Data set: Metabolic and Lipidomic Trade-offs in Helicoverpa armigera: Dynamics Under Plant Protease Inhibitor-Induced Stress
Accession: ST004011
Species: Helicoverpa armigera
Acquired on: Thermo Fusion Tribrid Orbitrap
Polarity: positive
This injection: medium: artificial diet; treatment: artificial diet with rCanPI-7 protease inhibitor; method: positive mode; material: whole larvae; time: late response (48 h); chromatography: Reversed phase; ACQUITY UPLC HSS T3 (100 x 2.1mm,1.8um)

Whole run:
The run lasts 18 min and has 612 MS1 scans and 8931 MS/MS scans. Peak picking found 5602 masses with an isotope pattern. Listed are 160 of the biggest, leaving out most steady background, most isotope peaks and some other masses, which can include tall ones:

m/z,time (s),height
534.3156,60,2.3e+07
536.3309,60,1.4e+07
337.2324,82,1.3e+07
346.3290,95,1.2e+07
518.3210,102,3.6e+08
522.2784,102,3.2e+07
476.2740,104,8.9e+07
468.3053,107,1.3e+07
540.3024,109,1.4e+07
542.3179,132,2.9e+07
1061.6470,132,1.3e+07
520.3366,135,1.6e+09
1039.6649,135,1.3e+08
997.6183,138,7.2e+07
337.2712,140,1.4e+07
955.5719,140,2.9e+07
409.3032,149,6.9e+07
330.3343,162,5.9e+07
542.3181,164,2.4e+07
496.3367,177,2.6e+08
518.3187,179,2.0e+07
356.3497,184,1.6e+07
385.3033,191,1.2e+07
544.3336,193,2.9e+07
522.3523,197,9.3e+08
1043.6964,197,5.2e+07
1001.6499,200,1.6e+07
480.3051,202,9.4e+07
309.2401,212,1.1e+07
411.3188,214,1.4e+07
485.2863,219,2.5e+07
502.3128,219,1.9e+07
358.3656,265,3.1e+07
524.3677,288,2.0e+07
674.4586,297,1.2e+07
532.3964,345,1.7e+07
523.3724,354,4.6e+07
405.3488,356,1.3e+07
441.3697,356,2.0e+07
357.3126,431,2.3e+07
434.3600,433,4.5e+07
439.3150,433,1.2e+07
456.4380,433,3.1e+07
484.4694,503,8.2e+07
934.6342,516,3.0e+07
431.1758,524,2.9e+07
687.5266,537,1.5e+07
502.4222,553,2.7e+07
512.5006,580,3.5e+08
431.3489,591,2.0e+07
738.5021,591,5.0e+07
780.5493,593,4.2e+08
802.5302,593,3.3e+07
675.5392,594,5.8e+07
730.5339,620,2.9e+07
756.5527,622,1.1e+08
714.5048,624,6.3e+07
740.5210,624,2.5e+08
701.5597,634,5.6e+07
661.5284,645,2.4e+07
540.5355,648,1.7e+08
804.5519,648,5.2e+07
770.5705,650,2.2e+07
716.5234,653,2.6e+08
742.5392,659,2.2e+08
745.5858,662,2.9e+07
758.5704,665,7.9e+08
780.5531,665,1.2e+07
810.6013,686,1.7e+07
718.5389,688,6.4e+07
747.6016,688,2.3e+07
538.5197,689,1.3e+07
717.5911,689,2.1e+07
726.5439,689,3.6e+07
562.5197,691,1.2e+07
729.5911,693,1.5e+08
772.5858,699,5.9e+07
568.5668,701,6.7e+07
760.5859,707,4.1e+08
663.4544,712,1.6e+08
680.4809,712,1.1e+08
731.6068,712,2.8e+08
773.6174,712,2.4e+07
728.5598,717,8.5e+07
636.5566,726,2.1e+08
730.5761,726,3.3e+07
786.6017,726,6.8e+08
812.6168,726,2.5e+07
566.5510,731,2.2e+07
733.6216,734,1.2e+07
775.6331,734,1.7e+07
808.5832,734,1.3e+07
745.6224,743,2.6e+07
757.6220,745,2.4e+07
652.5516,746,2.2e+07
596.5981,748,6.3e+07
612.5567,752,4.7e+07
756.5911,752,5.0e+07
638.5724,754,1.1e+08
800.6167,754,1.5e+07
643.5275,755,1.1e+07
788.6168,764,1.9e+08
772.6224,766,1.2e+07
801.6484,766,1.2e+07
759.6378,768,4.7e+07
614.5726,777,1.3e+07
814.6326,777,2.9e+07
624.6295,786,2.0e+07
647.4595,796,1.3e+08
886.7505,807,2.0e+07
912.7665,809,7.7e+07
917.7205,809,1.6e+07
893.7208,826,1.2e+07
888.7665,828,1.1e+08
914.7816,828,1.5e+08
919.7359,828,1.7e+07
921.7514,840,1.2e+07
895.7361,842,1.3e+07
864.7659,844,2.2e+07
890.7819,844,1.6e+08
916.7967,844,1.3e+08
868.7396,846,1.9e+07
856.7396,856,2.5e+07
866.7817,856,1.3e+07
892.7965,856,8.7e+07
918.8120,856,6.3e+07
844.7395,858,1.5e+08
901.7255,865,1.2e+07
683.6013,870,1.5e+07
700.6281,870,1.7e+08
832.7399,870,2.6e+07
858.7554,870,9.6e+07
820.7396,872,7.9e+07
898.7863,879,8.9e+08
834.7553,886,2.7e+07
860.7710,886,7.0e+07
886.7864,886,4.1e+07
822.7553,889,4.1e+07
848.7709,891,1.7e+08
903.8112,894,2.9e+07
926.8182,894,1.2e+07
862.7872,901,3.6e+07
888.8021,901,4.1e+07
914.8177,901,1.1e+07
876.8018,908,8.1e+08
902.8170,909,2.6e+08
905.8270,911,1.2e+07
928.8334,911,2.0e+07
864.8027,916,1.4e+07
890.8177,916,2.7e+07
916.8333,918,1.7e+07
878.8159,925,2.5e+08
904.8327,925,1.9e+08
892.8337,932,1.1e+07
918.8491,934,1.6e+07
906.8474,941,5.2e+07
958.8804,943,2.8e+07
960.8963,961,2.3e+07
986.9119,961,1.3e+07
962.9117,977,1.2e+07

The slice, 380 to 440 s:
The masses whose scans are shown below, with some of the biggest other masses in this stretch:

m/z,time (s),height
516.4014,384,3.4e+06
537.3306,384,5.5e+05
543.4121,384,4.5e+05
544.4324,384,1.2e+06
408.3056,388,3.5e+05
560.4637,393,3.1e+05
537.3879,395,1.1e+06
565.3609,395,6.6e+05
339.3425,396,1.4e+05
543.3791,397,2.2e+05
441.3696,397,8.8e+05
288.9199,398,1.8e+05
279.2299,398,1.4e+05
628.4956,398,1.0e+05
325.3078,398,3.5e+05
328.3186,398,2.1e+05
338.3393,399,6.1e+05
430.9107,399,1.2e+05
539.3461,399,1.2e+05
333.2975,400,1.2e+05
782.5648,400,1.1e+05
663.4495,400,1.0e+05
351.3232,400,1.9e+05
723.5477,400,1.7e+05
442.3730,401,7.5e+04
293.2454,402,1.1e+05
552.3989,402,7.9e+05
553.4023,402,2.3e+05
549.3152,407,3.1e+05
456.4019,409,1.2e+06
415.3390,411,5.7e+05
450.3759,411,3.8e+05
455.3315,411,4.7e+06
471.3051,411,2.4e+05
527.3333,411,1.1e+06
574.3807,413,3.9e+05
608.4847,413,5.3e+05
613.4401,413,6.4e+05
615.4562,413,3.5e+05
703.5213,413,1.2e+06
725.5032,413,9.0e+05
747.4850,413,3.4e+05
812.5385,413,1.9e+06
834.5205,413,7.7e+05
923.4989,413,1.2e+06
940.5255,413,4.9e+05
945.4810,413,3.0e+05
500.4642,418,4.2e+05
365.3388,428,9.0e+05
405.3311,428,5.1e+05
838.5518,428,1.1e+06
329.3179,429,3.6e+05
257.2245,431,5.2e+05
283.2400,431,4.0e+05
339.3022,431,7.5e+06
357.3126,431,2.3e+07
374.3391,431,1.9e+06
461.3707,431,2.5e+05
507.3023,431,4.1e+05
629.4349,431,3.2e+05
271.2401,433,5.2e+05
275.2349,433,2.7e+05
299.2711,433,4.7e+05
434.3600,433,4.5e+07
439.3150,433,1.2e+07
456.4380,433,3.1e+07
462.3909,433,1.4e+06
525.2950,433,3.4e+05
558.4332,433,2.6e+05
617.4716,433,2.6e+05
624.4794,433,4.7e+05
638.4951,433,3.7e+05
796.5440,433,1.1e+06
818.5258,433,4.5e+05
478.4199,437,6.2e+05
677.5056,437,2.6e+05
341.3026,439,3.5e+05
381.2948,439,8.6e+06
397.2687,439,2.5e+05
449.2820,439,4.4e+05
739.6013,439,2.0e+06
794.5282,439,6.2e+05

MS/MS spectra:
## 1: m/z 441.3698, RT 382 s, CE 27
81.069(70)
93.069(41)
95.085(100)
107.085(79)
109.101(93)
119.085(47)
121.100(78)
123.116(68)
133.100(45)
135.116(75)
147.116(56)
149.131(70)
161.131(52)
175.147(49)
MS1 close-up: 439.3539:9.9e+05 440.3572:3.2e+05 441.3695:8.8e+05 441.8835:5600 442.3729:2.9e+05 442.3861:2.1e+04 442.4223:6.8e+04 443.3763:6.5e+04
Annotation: The ion is C30H49O2+.
Assigned peaks: m/z 81.069 C6H9+; m/z 93.069 C7H9+; m/z 95.085 C7H11+; m/z 107.085 C8H11+; m/z 109.101 C8H13+; m/z 119.085 C9H11+; m/z 121.100 C9H13+; m/z 123.116 C9H15+; m/z 133.100 C10H13+; m/z 135.116 C10H15+; m/z 147.116 C11H15+; m/z 149.131 C11H17+; m/z 161.131 C12H17+; m/z 175.147 C13H19+
Ranked candidates for C30H48O2 [M+H]+: 8% allobetulone, CC1(C)CCC23CCC4(C)C(CCC5C6(C)CCC(=O)C(C)(C)C6CCC54C)C2C1OC3; 4% Betulinaldehyde, C=C(C)C1CCC2(C=O)CCC3(C)C(CCC4C5(C)CCC(O)C(C)(C)C5CCC43C)C12; 4% CC1(C)CCC23CCC4(C)C(CCC5C6(C)C(=O)CCC(C)(C)C6CCC54C)C2C1OC3; 3% C=C(C=O)C1CCC2(C)CCC3(C)C(CCC4C5(C)CCC(O)C(C)(C)C5CCC43C)C12; 81% not listed

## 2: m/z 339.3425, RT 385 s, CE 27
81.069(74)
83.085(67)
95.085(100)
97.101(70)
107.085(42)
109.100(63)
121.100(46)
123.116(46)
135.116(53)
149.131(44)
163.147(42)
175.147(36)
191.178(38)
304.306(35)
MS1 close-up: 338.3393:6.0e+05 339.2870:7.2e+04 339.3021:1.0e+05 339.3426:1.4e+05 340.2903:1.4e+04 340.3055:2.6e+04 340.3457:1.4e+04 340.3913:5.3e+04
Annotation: Tentatively the lipid FA 22:1 amide (C22H43NO, [M+H]+). What was isolated is the M+1 isotope of that ion. The spectrum may be mixed.

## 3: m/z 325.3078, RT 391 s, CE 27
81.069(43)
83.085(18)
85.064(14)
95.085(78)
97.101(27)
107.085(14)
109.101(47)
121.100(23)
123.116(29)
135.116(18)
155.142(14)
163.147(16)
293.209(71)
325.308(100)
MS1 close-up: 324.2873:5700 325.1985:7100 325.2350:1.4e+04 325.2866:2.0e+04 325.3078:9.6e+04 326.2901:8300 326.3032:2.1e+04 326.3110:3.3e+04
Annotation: The ion is C21H41O2+.
Assigned peaks: m/z 81.069 C6H9+; m/z 83.085 C6H11+; m/z 85.064 C5H9O+; m/z 95.085 C7H11+; m/z 97.101 C7H13+; m/z 107.085 C8H11+; m/z 109.101 C8H13+; m/z 121.100 C9H13+; m/z 123.116 C9H15+; m/z 135.116 C10H15+; m/z 155.142 C10H19O+; m/z 163.147 C12H19+; m/z 325.308 precursor

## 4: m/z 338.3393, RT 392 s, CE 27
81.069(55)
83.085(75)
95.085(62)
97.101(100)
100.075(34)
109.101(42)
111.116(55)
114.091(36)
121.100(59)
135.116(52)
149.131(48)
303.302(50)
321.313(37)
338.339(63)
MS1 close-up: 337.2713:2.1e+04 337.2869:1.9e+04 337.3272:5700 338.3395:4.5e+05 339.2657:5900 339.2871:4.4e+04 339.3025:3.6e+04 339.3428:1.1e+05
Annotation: The ion is C22H44NO+. Class: Fatty Acyls.
Assigned peaks: m/z 81.069 C6H9+; m/z 83.085 C6H11+; m/z 95.085 C7H11+; m/z 97.101 C7H13+; m/z 100.075 C5H10NO+; m/z 109.101 C8H13+; m/z 111.116 C8H15+; m/z 114.091 C6H12NO+; m/z 121.100 C9H13+; m/z 135.116 C10H15+; m/z 149.131 C11H17+; m/z 303.302 C22H39+ loss of H2O + NH3; m/z 321.313 C22H41O+ loss of NH3; m/z 338.339 precursor

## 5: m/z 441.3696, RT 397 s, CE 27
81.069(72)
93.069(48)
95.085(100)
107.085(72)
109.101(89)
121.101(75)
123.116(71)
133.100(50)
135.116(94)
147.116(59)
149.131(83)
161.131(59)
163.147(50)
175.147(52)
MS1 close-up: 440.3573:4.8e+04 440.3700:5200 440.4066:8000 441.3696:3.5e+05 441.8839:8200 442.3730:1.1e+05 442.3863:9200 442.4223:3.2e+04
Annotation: The ion is C30H49O2+. Class: Prenol lipids.
Assigned peaks: m/z 81.069 C6H9+; m/z 93.069 C7H9+; m/z 95.085 C7H11+; m/z 107.085 C8H11+; m/z 109.101 C8H13+; m/z 121.101 C9H13+; m/z 123.116 C9H15+; m/z 133.100 C10H13+; m/z 135.116 C10H15+; m/z 147.116 C11H15+; m/z 149.131 C11H17+; m/z 161.131 C12H17+; m/z 163.147 C12H19+; m/z 175.147 C13H19+

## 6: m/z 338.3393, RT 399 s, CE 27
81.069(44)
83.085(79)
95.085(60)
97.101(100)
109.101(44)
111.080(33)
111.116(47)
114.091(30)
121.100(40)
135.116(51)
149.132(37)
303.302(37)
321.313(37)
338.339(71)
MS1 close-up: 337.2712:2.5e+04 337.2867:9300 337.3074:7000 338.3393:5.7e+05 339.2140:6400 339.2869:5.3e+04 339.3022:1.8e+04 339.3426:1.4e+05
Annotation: The ion is C22H44NO+. Possibly formed in the source.
Assigned peaks: m/z 81.069 C6H9+; m/z 83.085 C6H11+; m/z 95.085 C7H11+; m/z 97.101 C7H13+; m/z 109.101 C8H13+; m/z 111.080 C7H11O+; m/z 111.116 C8H15+; m/z 114.091 C6H12NO+; m/z 121.100 C9H13+; m/z 135.116 C10H15+; m/z 149.132 C11H17+; m/z 303.302 C22H39+ loss of H2O + NH3; m/z 321.313 C22H41O+ loss of NH3; m/z 338.339 precursor

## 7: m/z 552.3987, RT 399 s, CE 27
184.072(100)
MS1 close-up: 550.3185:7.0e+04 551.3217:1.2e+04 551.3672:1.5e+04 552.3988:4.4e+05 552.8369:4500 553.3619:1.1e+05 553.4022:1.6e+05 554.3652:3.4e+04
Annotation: Probably LPC 20:0 or its isomer PC O-20:0, C28H58NO7P, as [M+H]+.
Assigned peaks: m/z 184.072 C5H15NO4P+

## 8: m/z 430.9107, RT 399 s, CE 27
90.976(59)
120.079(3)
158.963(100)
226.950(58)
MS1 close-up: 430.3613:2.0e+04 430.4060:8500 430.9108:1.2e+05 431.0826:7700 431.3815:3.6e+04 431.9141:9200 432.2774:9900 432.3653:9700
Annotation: Likely salt cluster ion.

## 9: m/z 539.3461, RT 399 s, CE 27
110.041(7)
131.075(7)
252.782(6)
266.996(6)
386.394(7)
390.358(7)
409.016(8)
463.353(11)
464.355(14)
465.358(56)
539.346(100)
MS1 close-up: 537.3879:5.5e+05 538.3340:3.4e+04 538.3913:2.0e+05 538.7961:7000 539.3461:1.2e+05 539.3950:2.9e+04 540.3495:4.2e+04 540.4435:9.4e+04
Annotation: Tentative composition C32H52KO4+. This ion alone may not settle the call.

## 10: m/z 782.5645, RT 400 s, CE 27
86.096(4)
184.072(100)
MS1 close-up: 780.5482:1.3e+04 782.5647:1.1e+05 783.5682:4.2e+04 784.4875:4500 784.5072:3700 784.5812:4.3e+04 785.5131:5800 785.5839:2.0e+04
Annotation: Likely formula C44H80NO8P ([M+H]+, ion C44H81NO8P+).
Assigned peaks: m/z 184.072 C5H15NO4P+

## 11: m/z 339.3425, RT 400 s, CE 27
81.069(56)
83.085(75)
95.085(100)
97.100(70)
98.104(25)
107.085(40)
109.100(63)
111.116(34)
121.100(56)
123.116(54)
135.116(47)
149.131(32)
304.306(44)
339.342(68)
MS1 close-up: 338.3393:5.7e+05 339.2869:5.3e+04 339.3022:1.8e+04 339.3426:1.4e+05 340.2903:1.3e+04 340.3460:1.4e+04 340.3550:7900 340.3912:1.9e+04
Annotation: Tentatively the lipid FA 22:1 amide (C22H43NO, [M+H]+). What was isolated is the M+1 isotope of that ion.

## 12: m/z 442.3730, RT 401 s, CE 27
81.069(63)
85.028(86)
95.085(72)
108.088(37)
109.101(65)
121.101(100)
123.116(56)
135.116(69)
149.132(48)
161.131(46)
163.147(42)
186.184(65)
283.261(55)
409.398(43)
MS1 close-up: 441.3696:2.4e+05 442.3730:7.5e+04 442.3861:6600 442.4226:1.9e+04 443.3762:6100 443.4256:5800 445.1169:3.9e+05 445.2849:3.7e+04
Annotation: Tentative composition C30H49O2+. What was isolated is the M+1 isotope of that ion.

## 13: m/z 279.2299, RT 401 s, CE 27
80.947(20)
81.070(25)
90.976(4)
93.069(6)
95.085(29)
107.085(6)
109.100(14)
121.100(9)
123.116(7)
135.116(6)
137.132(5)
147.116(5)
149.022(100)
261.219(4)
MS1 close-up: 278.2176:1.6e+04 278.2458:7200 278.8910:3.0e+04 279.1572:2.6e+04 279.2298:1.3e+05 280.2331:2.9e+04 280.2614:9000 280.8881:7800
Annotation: The ion is C18H31O2+. Much of the strong signal is not assigned to this ion.

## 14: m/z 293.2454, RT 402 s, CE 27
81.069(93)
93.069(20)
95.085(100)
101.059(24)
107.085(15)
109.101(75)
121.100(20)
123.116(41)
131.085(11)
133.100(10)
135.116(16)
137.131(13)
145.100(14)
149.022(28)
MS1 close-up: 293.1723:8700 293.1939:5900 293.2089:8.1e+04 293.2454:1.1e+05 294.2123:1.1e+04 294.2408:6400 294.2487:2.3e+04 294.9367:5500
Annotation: Likely formula C19H32O2 ([M+H]+, ion C19H33O2+).
Assigned peaks: m/z 81.069 C6H9+; m/z 93.069 C7H9+; m/z 95.085 C7H11+; m/z 101.059 C5H9O2+; m/z 107.085 C8H11+; m/z 109.101 C8H13+; m/z 121.100 C9H13+; m/z 123.116 C9H15+; m/z 131.085 C10H11+; m/z 133.100 C10H13+; m/z 135.116 C10H15+; m/z 137.131 C10H17+; m/z 145.100 C11H13+

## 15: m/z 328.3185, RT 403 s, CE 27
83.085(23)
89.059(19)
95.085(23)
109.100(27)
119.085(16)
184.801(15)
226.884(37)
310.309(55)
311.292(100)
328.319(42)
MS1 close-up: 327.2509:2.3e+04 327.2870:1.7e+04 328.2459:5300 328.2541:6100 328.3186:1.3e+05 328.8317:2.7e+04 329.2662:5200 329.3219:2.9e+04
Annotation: Tentative composition C20H42NO2+.
Assigned peaks: m/z 83.085 C6H11+; m/z 95.085 C7H11+; m/z 109.100 C8H13+; m/z 119.085 C9H11+; m/z 310.309 C20H40NO+ loss of H2O; m/z 311.292 C20H39O2+ loss of NH3; m/z 328.319 precursor
Ranked candidates for C20H41NO2 [M+H]+: 12% NAE 18:0, CCCCCCCCCCCCCCCCCC(=O)NCCO; 88% not listed

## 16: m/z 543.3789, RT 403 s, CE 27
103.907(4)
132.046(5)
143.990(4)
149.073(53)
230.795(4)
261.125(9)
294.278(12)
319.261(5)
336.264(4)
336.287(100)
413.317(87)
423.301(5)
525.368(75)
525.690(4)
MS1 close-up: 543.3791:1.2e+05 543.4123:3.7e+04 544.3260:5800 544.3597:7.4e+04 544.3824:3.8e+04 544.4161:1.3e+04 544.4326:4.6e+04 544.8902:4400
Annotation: Likely formula C29H54N2O5S ([M+H]+, ion C29H55N2O5S+).
Assigned peaks: m/z 132.046 C5H10NOS+; m/z 149.073 C5H13N2OS+; m/z 294.278 C19H36NO+; m/z 319.261 C21H35O2+; m/z 336.287 C21H38NO2+; m/z 423.301 C24H43N2O2S+; m/z 525.368 C29H53N2O4S+ loss of H2O
Ranked candidates for C29H54N2O5S [M+H]+: 17% CCCCCCCCC=CCCCCCCCC(=O)SCCNC(=O)CCNC(=O)C(O)C(C)(C)CO (in silico); 83% not listed

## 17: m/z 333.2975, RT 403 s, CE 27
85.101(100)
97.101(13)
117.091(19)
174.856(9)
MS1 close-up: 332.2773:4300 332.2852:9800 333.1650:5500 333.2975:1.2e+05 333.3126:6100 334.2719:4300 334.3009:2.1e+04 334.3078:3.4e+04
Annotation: Likely formula C19H40O4 ([M+H]+, ion C19H41O4+).
Assigned peaks: m/z 85.101 C6H13+; m/z 97.101 C7H13+; m/z 117.091 C6H13O2+
Ranked candidates for C19H40O4 [M+H]+: 7% 1-[1-(1-decoxypropan-2-yloxy)propan-2-yloxy]propan-2-ol, CCCCCCCCCCOCC(C)OCC(C)OCC(C)O; 3% 2-[2-(2-tridecoxyethoxy)ethoxy]ethanol, CCCCCCCCCCCCCOCCOCCOCCO; 90% not listed

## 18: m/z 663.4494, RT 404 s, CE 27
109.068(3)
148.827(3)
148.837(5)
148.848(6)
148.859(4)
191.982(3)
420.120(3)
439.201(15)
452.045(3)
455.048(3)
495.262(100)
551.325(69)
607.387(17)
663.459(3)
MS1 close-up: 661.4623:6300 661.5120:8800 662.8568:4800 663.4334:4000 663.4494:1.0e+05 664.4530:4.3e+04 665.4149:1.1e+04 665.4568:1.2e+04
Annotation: Likely Tris(2,4-di-tert-butylphenyl)phosphate, CC(C)(C)c1ccc(OP(=O)(Oc2ccc(C(C)(C)C)cc2C(C)(C)C)Oc2ccc(C(C)(C)C)cc2C(C)(C)C)c(C(C)(C)C)c1 or a close isomer (C42H63O4P, [M+H]+).
Assigned peaks: m/z 439.201 C26H32O4P+; m/z 495.262 C30H40O4P+; m/z 551.325 C34H48O4P+; m/z 607.387 C38H56O4P+ loss of C4H8
Ranked candidates for C42H63O4P [M+H]+: 39% Tris(2,4-di-tert-butylphenyl)phosphate, CC(C)(C)c1ccc(OP(=O)(Oc2ccc(C(C)(C)C)cc2C(C)(C)C)Oc2ccc(C(C)(C)C)cc2C(C)(C)C)c(C(C)(C)C)c1; 4% tris(3,5-ditert-butylphenyl) phosphate, CC(C)(C)c1cc(OP(=O)(Oc2cc(C(C)(C)C)cc(C(C)(C)C)c2)Oc2cc(C(C)(C)C)cc(C(C)(C)C)c2)cc(C(C)(C)C)c1; 57% not listed

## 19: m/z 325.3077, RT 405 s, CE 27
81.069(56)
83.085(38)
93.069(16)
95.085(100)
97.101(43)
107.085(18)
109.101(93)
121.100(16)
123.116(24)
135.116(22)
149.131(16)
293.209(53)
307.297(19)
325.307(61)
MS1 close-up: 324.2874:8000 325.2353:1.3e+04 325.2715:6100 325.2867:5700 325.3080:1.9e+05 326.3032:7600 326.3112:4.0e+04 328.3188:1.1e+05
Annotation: The ion is C21H41O2+.
Assigned peaks: m/z 81.069 C6H9+; m/z 83.085 C6H11+; m/z 93.069 C7H9+; m/z 95.085 C7H11+; m/z 97.101 C7H13+; m/z 107.085 C8H11+; m/z 109.101 C8H13+; m/z 121.100 C9H13+; m/z 123.116 C9H15+; m/z 135.116 C10H15+; m/z 149.131 C11H17+; m/z 307.297 C21H39O+ loss of H2O; m/z 325.307 precursor

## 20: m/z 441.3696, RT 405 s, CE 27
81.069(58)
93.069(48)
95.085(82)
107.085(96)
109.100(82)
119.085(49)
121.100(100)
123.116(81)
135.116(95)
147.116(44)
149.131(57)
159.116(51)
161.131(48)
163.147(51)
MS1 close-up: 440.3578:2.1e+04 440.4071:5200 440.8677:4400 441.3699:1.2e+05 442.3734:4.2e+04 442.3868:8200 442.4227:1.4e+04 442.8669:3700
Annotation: The ion is C30H49O2+.
Assigned peaks: m/z 81.069 C6H9+; m/z 93.069 C7H9+; m/z 95.085 C7H11+; m/z 107.085 C8H11+; m/z 109.100 C8H13+; m/z 119.085 C9H11+; m/z 121.100 C9H13+; m/z 123.116 C9H15+; m/z 135.116 C10H15+; m/z 147.116 C11H15+; m/z 149.131 C11H17+; m/z 159.116 C12H15+; m/z 161.131 C12H17+; m/z 163.147 C12H19+
Ranked candidates for C30H48O2 [M+H]+: 8% allobetulone, CC1(C)CCC23CCC4(C)C(CCC5C6(C)CCC(=O)C(C)(C)C6CCC54C)C2C1OC3; 4% Betulinaldehyde, C=C(C)C1CCC2(C=O)CCC3(C)C(CCC4C5(C)CCC(O)C(C)(C)C5CCC43C)C12; 4% CC1(C)CCC23CCC4(C)C(CCC5C6(C)C(=O)CCC(C)(C)C6CCC54C)C2C1OC3; 3% C=C(C=O)C1CCC2(C)CCC3(C)C(CCC4C5(C)CCC(O)C(C)(C)C5CCC43C)C12; 81% not listed

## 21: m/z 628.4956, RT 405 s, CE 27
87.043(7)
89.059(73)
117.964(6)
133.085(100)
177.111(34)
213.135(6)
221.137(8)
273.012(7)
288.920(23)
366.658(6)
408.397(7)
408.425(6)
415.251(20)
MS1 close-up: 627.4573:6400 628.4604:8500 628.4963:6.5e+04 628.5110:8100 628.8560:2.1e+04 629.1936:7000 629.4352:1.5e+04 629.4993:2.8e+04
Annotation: Tentatively CCCCCCCCCCCCCCOCCOCCOCCOCCOCCOCCOCCOCCOCCO or a related isomer (C32H66O10, [M+NH4]+).
Assigned peaks: m/z 87.043 C4H7O2+; m/z 89.059 C4H9O2+; m/z 133.085 C6H13O3+; m/z 177.111 C8H17O4+; m/z 221.137 C10H21O5+; m/z 415.251 C18H39O10+

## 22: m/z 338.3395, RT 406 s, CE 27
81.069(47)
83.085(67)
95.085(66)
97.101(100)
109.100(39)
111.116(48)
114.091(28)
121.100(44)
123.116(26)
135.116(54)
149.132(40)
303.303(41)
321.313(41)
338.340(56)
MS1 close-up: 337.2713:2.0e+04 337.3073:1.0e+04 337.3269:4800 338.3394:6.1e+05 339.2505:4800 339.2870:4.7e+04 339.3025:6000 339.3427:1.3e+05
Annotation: The ion is C22H44NO+. Class: Fatty Acyls. Possibly formed in the source.
Assigned peaks: m/z 81.069 C6H9+; m/z 83.085 C6H11+; m/z 95.085 C7H11+; m/z 97.101 C7H13+; m/z 109.100 C8H13+; m/z 111.116 C8H15+; m/z 114.091 C6H12NO+; m/z 121.100 C9H13+; m/z 123.116 C9H15+; m/z 135.116 C10H15+; m/z 149.132 C11H17+; m/z 303.303 C22H39+ loss of H2O + NH3; m/z 321.313 C22H41O+ loss of NH3; m/z 338.340 precursor

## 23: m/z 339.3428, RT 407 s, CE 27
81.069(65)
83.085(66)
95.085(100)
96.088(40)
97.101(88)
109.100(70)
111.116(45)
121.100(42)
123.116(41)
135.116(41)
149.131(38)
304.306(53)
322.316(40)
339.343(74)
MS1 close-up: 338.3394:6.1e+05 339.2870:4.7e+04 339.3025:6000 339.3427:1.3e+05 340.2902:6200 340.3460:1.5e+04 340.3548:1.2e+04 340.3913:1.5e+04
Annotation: Tentatively the lipid FA 22:1 amide (C22H43NO, [M+H]+). What was isolated is the M+1 isotope of that ion.

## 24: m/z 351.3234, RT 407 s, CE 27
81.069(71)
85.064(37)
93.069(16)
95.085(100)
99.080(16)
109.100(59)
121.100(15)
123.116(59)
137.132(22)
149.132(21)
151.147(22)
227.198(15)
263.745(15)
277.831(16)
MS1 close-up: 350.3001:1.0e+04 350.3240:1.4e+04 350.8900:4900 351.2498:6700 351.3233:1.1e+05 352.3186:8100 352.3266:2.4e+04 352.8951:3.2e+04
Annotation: Tentative composition C23H43O2+.
Assigned peaks: m/z 81.069 C6H9+; m/z 85.064 C5H9O+; m/z 93.069 C7H9+; m/z 95.085 C7H11+; m/z 99.080 C6H11O+; m/z 109.100 C8H13+; m/z 121.100 C9H13+; m/z 123.116 C9H15+; m/z 137.132 C10H17+; m/z 149.132 C11H17+; m/z 151.147 C11H19+; m/z 227.198 C14H27O2+

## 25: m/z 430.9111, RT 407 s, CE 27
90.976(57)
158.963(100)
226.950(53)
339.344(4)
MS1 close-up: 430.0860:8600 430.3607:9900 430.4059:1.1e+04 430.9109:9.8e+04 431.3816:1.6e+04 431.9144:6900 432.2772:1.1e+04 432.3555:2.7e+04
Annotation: Likely salt cluster ion.

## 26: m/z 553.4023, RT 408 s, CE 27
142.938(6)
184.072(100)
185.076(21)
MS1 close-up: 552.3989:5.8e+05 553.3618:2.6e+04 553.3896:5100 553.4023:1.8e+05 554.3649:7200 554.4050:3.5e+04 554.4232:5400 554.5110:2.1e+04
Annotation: Probably LPC 20:0 or its isomer PC O-20:0, C28H58NO7P, as [M+H]+. What was isolated is the M+1 isotope of that ion.

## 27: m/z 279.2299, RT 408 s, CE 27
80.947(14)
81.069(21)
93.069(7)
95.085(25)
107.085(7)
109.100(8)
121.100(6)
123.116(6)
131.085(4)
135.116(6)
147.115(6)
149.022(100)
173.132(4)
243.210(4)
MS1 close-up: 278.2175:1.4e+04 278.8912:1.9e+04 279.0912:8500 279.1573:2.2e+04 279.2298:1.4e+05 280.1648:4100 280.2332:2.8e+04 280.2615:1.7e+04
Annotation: The ion is C18H31O2+. Much of the strong signal is not assigned to this ion.

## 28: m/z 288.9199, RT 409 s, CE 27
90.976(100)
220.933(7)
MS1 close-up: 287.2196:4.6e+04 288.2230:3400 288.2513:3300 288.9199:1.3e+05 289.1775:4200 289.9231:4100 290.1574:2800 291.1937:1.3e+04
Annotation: Likely inorganic or metal-containing ion.

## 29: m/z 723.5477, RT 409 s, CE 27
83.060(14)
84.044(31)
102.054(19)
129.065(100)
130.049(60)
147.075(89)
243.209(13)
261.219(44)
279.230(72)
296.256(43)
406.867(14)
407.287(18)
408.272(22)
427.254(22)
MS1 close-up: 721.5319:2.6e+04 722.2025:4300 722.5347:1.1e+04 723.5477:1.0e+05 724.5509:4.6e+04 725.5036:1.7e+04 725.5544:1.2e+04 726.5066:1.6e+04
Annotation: Fragments with one fitting formula: 102.054 C4H8NO2+, 83.060 C4H7N2+.

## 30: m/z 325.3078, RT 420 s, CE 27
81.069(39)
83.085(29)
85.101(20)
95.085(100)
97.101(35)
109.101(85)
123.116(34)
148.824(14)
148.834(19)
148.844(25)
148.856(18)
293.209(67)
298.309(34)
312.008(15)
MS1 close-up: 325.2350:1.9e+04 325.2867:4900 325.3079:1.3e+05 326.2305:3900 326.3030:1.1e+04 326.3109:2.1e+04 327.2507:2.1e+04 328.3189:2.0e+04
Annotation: The ion is C21H41O2+.
Assigned peaks: m/z 81.069 C6H9+; m/z 83.085 C6H11+; m/z 85.101 C6H13+; m/z 95.085 C7H11+; m/z 97.101 C7H13+; m/z 109.101 C8H13+; m/z 123.116 C9H15+

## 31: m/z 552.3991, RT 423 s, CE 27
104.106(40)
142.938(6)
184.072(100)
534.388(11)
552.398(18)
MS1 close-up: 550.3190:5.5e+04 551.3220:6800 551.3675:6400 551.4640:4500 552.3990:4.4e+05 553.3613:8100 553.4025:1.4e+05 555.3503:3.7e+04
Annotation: LPC 20:0, C28H58NO7P, [M+H]+; lysophosphatidylcholine by its class-specific fragments.
Assigned peaks: m/z 104.106 C5H14NO+; m/z 184.072 C5H15NO4P+; m/z 534.388 C28H57NO6P+ loss of H2O; m/z 552.398 precursor

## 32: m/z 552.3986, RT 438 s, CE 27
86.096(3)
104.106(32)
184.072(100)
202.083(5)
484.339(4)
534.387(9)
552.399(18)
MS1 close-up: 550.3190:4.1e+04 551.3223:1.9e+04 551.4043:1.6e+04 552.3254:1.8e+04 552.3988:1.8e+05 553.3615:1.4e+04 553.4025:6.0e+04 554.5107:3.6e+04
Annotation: Likely formula C28H58NO7P ([M+H]+, ion C28H59NO7P+). Class: Glycerophospholipids.
Assigned peaks: m/z 104.106 C5H14NO+; m/z 184.072 C5H15NO4P+; m/z 484.339 C23H51NO7P+ loss of C5H8; m/z 534.387 C28H57NO6P+ loss of H2O; m/z 552.399 precursor

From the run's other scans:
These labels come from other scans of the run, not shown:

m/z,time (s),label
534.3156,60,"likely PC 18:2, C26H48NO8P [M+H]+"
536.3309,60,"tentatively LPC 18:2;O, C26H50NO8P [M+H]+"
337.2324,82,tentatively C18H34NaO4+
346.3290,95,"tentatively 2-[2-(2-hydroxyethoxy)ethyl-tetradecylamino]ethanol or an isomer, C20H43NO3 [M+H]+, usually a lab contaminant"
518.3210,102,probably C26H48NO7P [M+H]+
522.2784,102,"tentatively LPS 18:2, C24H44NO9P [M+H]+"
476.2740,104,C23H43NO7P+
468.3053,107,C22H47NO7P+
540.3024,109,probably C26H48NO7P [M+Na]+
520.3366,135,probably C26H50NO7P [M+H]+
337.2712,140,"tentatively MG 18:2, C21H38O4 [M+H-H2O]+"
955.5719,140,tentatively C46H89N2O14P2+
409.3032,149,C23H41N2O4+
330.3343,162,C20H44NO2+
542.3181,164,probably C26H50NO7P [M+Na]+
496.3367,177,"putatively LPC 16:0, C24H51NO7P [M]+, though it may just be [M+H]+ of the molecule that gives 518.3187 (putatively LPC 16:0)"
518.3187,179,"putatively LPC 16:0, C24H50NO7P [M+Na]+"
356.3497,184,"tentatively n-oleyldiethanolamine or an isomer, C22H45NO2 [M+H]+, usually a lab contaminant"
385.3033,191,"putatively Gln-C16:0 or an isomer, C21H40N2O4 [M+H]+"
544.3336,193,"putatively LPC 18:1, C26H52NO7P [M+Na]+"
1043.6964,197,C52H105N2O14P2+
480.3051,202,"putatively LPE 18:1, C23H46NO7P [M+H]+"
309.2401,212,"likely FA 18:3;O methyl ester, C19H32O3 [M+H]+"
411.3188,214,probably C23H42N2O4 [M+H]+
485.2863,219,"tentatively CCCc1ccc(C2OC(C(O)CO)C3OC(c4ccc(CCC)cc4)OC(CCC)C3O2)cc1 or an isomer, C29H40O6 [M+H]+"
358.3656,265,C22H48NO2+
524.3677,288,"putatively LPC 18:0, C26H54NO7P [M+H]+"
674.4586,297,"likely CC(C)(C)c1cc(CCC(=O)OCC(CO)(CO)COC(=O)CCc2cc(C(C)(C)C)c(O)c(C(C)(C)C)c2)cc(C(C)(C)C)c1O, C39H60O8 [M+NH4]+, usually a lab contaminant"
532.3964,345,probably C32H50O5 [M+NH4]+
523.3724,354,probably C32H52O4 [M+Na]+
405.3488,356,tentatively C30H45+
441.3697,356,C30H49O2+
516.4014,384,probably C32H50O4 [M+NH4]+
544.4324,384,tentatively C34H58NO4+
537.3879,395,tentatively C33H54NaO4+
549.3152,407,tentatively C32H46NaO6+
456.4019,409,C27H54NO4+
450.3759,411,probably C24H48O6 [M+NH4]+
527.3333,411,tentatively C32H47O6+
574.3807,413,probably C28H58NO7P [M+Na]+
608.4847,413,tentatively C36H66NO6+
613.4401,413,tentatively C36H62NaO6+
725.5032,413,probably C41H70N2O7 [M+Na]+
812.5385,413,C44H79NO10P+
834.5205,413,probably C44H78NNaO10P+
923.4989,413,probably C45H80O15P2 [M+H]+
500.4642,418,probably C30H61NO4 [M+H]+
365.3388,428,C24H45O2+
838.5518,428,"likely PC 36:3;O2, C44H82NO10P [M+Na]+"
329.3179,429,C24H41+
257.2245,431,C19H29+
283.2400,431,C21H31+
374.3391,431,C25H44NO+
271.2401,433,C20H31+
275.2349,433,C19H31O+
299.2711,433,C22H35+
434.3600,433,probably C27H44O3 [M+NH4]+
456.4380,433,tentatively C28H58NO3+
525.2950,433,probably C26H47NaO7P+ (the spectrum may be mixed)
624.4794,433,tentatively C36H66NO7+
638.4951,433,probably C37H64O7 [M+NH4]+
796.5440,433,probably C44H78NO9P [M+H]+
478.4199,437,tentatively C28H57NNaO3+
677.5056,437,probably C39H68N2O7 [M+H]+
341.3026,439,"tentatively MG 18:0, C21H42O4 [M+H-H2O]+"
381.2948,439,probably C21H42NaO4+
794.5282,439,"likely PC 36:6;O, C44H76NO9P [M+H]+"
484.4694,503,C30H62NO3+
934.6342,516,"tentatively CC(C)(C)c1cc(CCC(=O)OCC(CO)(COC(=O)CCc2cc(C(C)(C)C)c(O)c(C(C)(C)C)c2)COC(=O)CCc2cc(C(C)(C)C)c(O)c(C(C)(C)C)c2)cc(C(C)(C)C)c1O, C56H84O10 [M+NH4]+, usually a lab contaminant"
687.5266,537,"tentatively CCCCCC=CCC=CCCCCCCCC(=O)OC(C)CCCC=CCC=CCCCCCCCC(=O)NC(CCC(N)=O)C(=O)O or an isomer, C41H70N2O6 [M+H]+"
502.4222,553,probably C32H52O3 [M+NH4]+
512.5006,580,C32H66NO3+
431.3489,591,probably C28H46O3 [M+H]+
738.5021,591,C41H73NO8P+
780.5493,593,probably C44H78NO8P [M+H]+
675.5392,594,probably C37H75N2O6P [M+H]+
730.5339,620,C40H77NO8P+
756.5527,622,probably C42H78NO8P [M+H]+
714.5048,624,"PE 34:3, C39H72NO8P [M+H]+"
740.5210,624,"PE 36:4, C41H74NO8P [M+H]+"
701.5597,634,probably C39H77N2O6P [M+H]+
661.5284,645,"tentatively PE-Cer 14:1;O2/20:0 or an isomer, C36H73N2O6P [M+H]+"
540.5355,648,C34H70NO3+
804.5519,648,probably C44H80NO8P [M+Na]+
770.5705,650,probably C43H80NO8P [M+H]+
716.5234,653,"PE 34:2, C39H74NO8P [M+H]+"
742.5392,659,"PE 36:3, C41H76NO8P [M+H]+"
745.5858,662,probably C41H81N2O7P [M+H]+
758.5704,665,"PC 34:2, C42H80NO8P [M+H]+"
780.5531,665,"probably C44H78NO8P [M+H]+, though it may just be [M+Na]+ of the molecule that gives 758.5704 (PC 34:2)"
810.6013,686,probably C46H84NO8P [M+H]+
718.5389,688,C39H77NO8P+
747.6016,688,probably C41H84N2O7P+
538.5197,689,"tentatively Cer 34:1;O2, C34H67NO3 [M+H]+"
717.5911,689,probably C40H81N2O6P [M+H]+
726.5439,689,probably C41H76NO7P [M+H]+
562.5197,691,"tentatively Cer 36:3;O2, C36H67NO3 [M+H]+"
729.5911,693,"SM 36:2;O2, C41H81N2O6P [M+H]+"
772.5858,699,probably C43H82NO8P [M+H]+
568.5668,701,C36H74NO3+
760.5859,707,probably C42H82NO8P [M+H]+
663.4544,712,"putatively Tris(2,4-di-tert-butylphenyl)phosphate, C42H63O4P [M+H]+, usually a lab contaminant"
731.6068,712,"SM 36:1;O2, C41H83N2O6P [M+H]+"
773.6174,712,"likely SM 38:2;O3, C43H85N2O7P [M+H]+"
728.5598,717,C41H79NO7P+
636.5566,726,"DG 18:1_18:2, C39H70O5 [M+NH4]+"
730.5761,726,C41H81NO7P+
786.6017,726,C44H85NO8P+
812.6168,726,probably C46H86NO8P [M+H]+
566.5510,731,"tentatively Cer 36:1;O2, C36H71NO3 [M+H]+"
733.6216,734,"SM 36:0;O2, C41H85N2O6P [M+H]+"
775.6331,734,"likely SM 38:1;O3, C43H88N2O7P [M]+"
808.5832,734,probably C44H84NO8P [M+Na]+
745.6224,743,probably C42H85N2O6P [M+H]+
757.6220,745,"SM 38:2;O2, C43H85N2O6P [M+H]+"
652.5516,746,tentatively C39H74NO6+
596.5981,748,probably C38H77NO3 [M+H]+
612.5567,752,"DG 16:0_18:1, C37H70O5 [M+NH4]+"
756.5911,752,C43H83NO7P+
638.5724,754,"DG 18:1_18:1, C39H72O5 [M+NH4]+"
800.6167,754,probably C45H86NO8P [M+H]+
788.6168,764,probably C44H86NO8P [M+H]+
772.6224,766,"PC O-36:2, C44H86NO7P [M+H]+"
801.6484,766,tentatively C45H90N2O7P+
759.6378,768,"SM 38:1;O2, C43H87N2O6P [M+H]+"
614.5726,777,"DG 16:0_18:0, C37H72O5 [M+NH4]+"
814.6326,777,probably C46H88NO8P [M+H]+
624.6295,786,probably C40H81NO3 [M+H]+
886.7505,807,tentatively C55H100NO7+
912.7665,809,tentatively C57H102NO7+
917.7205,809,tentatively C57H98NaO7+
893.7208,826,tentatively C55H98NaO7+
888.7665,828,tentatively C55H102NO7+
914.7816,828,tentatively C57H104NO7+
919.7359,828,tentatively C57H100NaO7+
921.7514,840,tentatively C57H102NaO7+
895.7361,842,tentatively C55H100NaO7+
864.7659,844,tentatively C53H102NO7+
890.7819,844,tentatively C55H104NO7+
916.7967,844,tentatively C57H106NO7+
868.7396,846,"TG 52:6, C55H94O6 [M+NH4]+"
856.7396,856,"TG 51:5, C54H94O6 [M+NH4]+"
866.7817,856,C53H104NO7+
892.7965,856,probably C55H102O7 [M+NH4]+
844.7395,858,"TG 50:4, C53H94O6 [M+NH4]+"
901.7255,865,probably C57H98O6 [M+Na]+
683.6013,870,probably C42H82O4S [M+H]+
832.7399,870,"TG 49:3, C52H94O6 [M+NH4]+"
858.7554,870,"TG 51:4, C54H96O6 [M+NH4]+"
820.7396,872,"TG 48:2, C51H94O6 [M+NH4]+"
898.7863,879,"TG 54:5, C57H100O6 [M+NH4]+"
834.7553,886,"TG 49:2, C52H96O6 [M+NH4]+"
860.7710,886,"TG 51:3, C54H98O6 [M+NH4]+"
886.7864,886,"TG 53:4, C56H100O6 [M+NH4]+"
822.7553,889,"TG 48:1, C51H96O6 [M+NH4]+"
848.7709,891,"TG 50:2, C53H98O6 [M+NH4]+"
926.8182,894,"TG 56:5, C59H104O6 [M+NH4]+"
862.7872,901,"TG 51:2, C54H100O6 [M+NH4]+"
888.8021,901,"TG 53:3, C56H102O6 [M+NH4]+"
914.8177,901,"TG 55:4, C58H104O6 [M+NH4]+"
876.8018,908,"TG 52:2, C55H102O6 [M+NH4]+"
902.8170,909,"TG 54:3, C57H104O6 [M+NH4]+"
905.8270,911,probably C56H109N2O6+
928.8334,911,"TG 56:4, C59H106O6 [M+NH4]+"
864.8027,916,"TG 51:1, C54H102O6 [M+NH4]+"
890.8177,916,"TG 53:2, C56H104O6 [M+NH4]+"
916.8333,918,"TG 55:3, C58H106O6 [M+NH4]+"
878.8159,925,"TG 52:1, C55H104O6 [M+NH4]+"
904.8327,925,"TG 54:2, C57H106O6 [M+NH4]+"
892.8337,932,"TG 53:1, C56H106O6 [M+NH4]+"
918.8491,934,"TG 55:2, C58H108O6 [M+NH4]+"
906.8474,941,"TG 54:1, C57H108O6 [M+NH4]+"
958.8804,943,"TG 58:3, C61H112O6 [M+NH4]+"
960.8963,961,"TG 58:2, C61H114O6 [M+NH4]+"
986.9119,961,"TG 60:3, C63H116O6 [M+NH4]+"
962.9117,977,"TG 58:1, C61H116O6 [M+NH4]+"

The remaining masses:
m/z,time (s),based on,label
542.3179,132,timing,probably [M+Na]+ of the molecule that gives 520.3366 (C26H50NO7P)
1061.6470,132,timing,probably [2M+Na]+ of the molecule that gives 520.3366 (C26H50NO7P)
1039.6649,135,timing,probably [2M+H]+ of the molecule that gives 520.3366 (C26H50NO7P)
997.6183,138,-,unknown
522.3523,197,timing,probably [M+H]+ of the molecule that gives 544.3336 (putatively LPC 18:1)
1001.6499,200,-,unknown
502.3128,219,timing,probably [M+NH4]+ of the molecule that gives 485.2863 (C29H40O6)
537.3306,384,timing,probably [M+K]+ of the molecule that gives 516.4014 (C32H50O4)
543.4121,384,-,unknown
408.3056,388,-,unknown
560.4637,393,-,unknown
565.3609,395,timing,probably [M+Na]+ of the molecule that gives 543.3791 (C29H54N2O5S)
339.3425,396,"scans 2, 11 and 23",perhaps an isotope peak of C22H44NO+
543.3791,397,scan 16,probably C29H54N2O5S [M+H]+
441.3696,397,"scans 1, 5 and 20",C30H49O2+
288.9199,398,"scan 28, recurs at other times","probably an inorganic or metal-containing ion (perhaps background, or a peak's tail)"
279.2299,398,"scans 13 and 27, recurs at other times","probably C18H31O2+ (the spectrum may be mixed) (perhaps background, or a peak's tail)"
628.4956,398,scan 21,"tentatively CCCCCCCCCCCCCCOCCOCCOCCOCCOCCOCCOCCOCCOCCO or an isomer, C32H66O10 [M+NH4]+, usually a lab contaminant"
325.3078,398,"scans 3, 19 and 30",C21H41O2+
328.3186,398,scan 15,tentatively C20H42NO2+
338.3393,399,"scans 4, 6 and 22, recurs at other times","C22H44NO+ (perhaps background, or a peak's tail)"
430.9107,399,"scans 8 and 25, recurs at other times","probably a salt cluster ion (perhaps background, or a peak's tail)"
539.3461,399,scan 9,tentatively C32H52KO4+
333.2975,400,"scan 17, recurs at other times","probably C19H40O4 [M+H]+ (perhaps background, or a peak's tail)"
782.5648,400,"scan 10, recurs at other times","probably C44H80NO8P [M+H]+ (perhaps background, or a peak's tail)"
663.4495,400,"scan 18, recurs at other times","likely Tris(2,4-di-tert-butylphenyl)phosphate or an isomer, C42H63O4P [M+H]+, usually a lab contaminant (perhaps background, or a peak's tail)"
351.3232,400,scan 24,tentatively C23H43O2+
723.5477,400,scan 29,unknown
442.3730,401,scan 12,perhaps an isotope peak of C30H49O2+
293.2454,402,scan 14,probably C19H32O2 [M+H]+
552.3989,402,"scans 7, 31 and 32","likely LPC 20:0 or its isomer PC O-20:0, C28H58NO7P [M+H]+, often an added standard"
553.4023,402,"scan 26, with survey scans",probably an isotope peak of 552.3989
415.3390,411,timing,probably [M+H-H2O]+ of the molecule that gives 450.3759 (C24H48O6)
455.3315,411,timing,probably [M+Na]+ of the molecule that gives 450.3759 (C24H48O6)
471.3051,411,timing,probably [M+K]+ of the molecule that gives 450.3759 (C24H48O6)
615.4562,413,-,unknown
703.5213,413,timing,probably [M+H]+ of the molecule that gives 725.5032 (C41H70N2O7)
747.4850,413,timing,probably [M+2Na-H]+ of the molecule that gives 725.5032 (C41H70N2O7)
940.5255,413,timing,probably [M+NH4]+ of the molecule that gives 923.4989 (C45H80O15P2)
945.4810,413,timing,probably [M+Na]+ of the molecule that gives 923.4989 (C45H80O15P2)
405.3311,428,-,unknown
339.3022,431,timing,probably [M+H-H2O]+ of the molecule that gives 374.3391 (C25H40O)
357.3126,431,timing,probably [M+H]+ of the molecule that gives 374.3391 (C25H40O)
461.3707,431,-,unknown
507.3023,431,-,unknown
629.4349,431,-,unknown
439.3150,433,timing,probably [M+Na]+ of the molecule that gives 434.3600 (C27H44O3)
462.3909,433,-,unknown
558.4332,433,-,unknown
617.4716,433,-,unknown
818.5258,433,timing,probably [M+Na]+ of the molecule that gives 796.5440 (C44H78NO9P)
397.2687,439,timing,probably [M+K]+ of the molecule that gives 381.2948 (C21H42O4)
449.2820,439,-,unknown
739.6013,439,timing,probably [2M+Na]+ of the molecule that gives 341.3026 (tentatively MG 18:0)
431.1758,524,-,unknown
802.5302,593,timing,probably [M+Na]+ of the molecule that gives 780.5493 (C44H78NO8P)
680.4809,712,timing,"probably [M+NH4]+ of the molecule that gives 663.4544 (putatively Tris(2,4-di-tert-butylphenyl)phosphate), usually a lab contaminant"
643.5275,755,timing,probably [M+Na]+ of the molecule that gives 638.5724 (DG 18:1_18:1)
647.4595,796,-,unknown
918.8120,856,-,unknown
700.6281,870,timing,probably [M+NH4]+ of the molecule that gives 683.6013 (C42H82O4S)
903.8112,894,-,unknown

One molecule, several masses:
- At 135 s, 4 masses probably come from one molecule, C26H50NO7P: 520.3366 [M+H]+, 542.3179 [M+Na]+, 1039.6649 [2M+H]+ and 1061.6470 [2M+Na]+.
- At 193 s, 2 masses probably come from one molecule, putatively LPC 18:1 (C26H52NO7P): 544.3336 [M+Na]+ and 522.3523 [M+H]+.
- At 219 s, 2 masses probably come from one molecule, tentatively CCCc1ccc(C2OC(C(O)CO)C3OC(c4ccc(CCC)cc4)OC(CCC)C3O2)cc1 or an isomer (C29H40O6): 485.2863 [M+H]+ and 502.3128 [M+NH4]+.
- At 384 s, 2 masses probably come from one molecule, C32H50O4: 516.4014 [M+NH4]+ and 537.3306 [M+K]+.
- At 397 s, 2 masses probably come from one molecule, C29H54N2O5S: 543.3791 [M+H]+ and 565.3609 [M+Na]+.
- At 411 s, 4 masses probably come from one molecule, C24H48O6: 450.3759 [M+NH4]+, 455.3315 [M+Na]+, 471.3051 [M+K]+ and 415.3390 [M+H-H2O]+.
- At 413 s, 3 masses probably come from one molecule, C45H80O15P2: 923.4989 [M+H]+, 945.4810 [M+Na]+ and 940.5255 [M+NH4]+.
- At 413 s, 3 masses probably come from one molecule, C41H70N2O7: 725.5032 [M+Na]+, 703.5213 [M+H]+ and 747.4850 [M+2Na-H]+.
- At 431 s, 3 masses probably come from one molecule, C25H40O: 374.3391 [M+NH4]+, 357.3126 [M+H]+ and 339.3022 [M+H-H2O]+.
- At 433 s, 2 masses probably come from one molecule, C27H44O3: 434.3600 [M+NH4]+ and 439.3150 [M+Na]+.
- At 433 s, 2 masses probably come from one molecule, C44H78NO9P: 796.5440 [M+H]+ and 818.5258 [M+Na]+.
- At 439 s, 2 masses probably come from one molecule, tentatively MG 18:0 (C21H42O4): 341.3026 [M+H-H2O]+ and 739.6013 [2M+Na]+.
- At 439 s, 2 masses probably come from one molecule, C21H42O4: 381.2948 [M+Na]+ and 397.2687 [M+K]+.
- At 593 s, 2 masses probably come from one molecule, C44H78NO8P: 780.5493 [M+H]+ and 802.5302 [M+Na]+.
- At 712 s, 2 masses probably come from one molecule, putatively Tris(2,4-di-tert-butylphenyl)phosphate (C42H63O4P), usually a lab contaminant: 663.4544 [M+H]+ and 680.4809 [M+NH4]+.
- At 754 s, 2 masses probably come from one molecule, DG 18:1_18:1 (C39H72O5): 638.5724 [M+NH4]+ and 643.5275 [M+Na]+.
- At 870 s, 2 masses probably come from one molecule, C42H82O4S: 683.6013 [M+H]+ and 700.6281 [M+NH4]+.